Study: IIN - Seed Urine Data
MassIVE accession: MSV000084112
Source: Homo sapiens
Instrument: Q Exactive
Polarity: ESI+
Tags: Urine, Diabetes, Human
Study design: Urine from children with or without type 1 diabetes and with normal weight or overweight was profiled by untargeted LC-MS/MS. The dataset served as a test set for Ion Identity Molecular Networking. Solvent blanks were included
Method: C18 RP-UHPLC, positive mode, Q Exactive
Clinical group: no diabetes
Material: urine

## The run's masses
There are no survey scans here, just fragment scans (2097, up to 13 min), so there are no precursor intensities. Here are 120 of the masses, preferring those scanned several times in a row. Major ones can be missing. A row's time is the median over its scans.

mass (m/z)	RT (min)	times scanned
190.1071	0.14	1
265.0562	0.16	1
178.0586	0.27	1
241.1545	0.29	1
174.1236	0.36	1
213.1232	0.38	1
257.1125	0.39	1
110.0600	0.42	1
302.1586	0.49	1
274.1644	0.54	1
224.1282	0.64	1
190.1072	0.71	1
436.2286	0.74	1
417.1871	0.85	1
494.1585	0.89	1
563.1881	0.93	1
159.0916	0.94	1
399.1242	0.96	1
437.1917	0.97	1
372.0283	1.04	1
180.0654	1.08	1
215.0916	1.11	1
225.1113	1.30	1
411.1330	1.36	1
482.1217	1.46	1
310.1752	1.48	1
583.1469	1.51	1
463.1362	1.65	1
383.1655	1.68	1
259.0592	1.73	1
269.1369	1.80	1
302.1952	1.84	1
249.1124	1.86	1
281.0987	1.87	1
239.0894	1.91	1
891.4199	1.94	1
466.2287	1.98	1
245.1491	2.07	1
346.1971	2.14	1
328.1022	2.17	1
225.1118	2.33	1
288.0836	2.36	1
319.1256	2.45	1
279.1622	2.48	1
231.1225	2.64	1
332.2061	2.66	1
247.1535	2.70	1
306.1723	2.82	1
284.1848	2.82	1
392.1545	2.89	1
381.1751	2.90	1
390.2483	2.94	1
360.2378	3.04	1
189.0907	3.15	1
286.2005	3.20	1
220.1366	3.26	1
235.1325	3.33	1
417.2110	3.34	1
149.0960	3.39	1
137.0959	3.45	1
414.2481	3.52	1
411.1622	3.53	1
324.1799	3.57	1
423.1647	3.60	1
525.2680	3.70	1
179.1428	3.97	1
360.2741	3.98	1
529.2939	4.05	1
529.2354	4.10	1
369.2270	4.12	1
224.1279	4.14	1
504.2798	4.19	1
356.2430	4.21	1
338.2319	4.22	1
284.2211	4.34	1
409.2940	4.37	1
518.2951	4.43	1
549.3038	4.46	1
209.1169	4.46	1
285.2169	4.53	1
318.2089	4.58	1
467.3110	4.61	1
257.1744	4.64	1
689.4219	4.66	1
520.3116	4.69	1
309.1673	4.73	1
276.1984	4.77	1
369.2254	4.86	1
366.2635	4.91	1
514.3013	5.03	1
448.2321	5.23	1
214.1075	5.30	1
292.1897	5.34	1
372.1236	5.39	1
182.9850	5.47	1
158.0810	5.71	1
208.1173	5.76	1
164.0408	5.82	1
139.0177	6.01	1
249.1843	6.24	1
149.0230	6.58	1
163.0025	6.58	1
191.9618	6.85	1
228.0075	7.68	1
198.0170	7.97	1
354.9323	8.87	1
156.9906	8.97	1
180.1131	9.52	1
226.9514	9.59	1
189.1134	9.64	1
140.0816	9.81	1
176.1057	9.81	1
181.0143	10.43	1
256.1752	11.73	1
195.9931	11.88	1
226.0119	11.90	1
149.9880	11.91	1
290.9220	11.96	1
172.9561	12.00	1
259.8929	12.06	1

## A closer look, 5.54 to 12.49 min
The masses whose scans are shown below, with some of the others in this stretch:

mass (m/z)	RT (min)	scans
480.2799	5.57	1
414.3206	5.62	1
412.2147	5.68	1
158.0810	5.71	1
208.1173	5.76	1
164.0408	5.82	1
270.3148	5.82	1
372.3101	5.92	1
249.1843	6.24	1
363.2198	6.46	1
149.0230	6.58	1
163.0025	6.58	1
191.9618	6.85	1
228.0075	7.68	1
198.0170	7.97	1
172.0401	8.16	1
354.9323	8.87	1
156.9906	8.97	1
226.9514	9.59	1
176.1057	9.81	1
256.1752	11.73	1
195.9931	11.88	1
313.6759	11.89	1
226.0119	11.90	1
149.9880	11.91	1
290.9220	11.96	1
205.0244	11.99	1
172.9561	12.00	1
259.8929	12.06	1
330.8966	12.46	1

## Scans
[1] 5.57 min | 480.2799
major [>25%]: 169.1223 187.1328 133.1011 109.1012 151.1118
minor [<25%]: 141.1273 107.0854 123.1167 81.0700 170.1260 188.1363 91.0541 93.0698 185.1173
C22H42NO10+; most likely C22H38O10 as [M+NH4]+. No structure assigned. Estimated probability 0.96. Class: Fatty Acyls.
Peak assignments: 81.0700 C6H9+; 107.0854 C8H11+; 109.1012 C8H13+; 123.1167 C9H15+; 133.1011 C10H13+; 141.1273 C9H17O+; 151.1118 C10H15O+; 169.1223 C10H17O2+; 187.1328 C10H19O3+

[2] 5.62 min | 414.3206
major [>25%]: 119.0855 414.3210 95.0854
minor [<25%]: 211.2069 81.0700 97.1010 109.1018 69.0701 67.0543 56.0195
Composition C23H44NO5+; not identified further. Estimated probability 1.00.
Peak assignments: 67.0543 C5H7+; 69.0701 C5H9+; 81.0700 C6H9+; 95.0854 C7H11+; 97.1010 C7H13+; 109.1018 C8H13+; 119.0855 C9H11+; 414.3210 C23H44NO5+ (precursor)

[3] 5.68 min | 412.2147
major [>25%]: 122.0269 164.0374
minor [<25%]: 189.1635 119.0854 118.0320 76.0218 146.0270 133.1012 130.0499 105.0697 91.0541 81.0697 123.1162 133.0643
C21H34NO5S+; most likely C21H33NO5S as [M+H]+. No structure assigned. Estimated probability 0.93. Class: Carboxylic acids and derivatives.
Chance of each structure for C21H33NO5S [M+H]+: CCCCCCCC=CC=CC=CC(CC(=O)O)SCC(NC(C)=O)C(=O)O (in silico), p=0.14; CCCCCC=CC=CC=CC(CCCC(=O)O)SCC(NC(C)=O)C(=O)O (in silico), p=0.03; something else, p=0.83
Peak assignments: 76.0218 C2H6NS+; 91.0541 C7H7+; 105.0697 C8H9+; 118.0320 C4H8NOS+; 119.0854 C9H11+; 122.0269 C3H8NO2S+; 130.0499 C5H8NO3+; 133.1012 C10H13+; 146.0270 C5H8NO2S+; 164.0374 C5H10NO3S+; 189.1635 C14H21+

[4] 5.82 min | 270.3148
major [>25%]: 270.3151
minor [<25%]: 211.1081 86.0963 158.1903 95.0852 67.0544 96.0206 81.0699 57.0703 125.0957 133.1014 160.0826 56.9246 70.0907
Best ion formula, uncertain: C18H40N+.

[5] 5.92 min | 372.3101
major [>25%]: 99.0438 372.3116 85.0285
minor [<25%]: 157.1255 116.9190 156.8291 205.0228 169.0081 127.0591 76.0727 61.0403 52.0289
Best ion formula, uncertain: C21H42NO4+. Estimated probability 0.78. Class: Fatty Acyls.
Peak assignments: 85.0285 C4H5O2+; 99.0438 C5H7O2+; 372.3116 C21H42NO4+ (precursor)

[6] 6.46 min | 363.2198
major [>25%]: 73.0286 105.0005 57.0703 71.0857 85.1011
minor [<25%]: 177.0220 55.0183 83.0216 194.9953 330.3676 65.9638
Best ion formula, uncertain: C18H35O5S+. Estimated probability 0.80.
Chance of each structure for C18H34O5S [M+H]+: CCCCCCCCCCCCOC(=O)CCS(=O)CCC(=O)O (in silico), p=0.17; something else, p=0.83
Peak assignments: 55.0183 C3H3O+; 57.0703 C4H9+; 71.0857 C5H11+; 73.0286 C3H5O2+; 85.1011 C6H13+; 105.0005 C3H5O2S+; 177.0220 C6H9O4S+

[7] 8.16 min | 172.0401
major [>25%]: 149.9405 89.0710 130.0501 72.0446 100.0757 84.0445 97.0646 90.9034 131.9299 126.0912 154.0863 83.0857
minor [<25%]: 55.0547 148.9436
No annotation.

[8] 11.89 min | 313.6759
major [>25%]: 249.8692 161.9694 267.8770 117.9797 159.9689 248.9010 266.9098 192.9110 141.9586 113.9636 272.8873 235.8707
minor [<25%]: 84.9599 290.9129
Reads as inorganic or metal-containing ion. Estimated probability 0.80.

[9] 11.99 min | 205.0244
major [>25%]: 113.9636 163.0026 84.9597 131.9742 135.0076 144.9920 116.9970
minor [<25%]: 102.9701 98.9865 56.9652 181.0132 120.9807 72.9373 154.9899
Reads as inorganic or metal-containing ion. Estimated probability 0.80.

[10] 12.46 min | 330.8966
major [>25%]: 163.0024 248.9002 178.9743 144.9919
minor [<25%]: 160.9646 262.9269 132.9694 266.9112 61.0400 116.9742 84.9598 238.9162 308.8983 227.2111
Reads as inorganic or metal-containing ion. Estimated probability 0.65.

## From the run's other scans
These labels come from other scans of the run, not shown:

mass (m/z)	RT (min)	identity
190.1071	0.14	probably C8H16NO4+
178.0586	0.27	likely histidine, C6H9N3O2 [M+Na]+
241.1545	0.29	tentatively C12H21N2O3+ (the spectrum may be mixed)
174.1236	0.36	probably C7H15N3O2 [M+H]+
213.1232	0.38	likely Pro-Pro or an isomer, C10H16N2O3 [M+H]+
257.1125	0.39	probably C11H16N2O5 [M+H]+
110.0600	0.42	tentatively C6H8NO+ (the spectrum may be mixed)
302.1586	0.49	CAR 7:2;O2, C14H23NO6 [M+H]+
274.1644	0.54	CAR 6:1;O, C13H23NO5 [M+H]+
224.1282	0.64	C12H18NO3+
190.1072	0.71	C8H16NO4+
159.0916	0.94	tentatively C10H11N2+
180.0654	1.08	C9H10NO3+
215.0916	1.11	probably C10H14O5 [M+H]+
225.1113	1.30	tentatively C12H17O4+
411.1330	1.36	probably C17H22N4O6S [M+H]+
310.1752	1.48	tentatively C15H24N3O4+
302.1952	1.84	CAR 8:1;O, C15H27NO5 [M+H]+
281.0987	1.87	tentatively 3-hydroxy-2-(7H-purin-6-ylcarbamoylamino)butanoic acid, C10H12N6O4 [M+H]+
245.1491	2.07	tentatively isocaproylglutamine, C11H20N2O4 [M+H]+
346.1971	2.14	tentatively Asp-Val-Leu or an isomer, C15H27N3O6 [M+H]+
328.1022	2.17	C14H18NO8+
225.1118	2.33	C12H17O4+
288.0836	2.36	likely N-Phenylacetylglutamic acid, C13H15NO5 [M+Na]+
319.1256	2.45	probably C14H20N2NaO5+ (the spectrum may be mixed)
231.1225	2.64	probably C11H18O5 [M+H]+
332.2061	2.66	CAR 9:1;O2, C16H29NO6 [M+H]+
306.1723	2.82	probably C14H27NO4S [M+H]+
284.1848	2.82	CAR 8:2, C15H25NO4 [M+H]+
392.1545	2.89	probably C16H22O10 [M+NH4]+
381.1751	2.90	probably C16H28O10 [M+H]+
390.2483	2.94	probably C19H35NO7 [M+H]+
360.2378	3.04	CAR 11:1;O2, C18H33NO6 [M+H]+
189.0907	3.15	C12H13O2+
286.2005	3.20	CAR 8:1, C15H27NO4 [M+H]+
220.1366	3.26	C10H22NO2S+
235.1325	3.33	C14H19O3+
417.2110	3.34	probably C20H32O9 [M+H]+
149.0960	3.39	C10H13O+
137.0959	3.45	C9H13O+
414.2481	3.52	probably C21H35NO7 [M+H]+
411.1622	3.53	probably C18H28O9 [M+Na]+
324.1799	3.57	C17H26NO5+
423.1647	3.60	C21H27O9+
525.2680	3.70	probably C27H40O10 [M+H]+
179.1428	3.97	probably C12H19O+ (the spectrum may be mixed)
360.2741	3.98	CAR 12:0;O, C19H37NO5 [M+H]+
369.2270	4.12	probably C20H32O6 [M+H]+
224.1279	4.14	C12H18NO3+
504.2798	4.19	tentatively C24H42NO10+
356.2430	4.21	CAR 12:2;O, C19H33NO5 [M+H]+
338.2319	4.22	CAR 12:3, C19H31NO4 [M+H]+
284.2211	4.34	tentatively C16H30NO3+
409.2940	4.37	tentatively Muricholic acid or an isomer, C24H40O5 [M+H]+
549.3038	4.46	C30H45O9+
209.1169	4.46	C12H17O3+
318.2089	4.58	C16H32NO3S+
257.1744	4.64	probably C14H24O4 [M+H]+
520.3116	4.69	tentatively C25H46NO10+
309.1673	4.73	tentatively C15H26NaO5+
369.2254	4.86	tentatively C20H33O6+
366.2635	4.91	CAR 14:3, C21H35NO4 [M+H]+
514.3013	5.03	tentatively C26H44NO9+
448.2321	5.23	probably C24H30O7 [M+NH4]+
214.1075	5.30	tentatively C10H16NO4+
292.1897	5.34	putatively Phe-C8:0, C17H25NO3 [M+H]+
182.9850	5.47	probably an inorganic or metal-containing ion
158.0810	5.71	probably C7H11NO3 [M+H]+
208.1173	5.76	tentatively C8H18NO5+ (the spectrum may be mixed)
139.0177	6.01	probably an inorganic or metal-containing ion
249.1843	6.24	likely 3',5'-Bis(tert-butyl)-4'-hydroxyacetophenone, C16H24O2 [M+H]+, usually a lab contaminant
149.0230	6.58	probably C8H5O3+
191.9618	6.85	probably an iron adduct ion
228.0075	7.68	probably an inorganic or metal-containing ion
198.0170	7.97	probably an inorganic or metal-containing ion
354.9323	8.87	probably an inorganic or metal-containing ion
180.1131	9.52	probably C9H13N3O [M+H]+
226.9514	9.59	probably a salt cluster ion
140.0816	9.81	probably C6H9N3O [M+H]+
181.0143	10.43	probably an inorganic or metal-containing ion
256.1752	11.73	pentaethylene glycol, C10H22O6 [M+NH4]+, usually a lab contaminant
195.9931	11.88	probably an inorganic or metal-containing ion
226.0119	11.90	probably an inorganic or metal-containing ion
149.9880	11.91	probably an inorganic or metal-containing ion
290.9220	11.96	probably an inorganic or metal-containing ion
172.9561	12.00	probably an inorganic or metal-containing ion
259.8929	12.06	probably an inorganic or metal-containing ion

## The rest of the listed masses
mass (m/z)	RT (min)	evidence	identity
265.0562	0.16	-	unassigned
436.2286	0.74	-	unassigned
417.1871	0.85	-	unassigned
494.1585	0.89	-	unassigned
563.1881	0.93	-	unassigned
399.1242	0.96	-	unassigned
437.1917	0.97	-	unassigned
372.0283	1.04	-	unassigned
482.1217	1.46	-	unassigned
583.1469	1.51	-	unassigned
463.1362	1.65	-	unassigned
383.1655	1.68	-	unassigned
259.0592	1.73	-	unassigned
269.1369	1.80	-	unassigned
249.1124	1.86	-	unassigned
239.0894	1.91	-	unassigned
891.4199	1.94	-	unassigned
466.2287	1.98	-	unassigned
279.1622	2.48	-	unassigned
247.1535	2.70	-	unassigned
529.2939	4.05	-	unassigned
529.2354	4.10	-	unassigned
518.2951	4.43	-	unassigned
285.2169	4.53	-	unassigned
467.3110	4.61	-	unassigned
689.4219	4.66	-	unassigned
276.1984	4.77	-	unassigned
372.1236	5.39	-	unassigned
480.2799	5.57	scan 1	probably C22H38O10 [M+NH4]+
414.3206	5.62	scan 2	C23H44NO5+
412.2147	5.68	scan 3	probably C21H33NO5S [M+H]+
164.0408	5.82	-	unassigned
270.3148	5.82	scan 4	tentatively C18H40N+
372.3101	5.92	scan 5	tentatively C21H42NO4+
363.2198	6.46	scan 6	tentatively C18H35O5S+
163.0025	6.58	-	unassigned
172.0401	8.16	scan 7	unassigned
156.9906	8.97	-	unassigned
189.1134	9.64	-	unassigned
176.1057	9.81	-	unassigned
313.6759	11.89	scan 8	probably an inorganic or metal-containing ion
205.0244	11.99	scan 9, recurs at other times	probably an inorganic or metal-containing ion (perhaps background, or a peak's tail)
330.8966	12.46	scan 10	probably an inorganic or metal-containing ion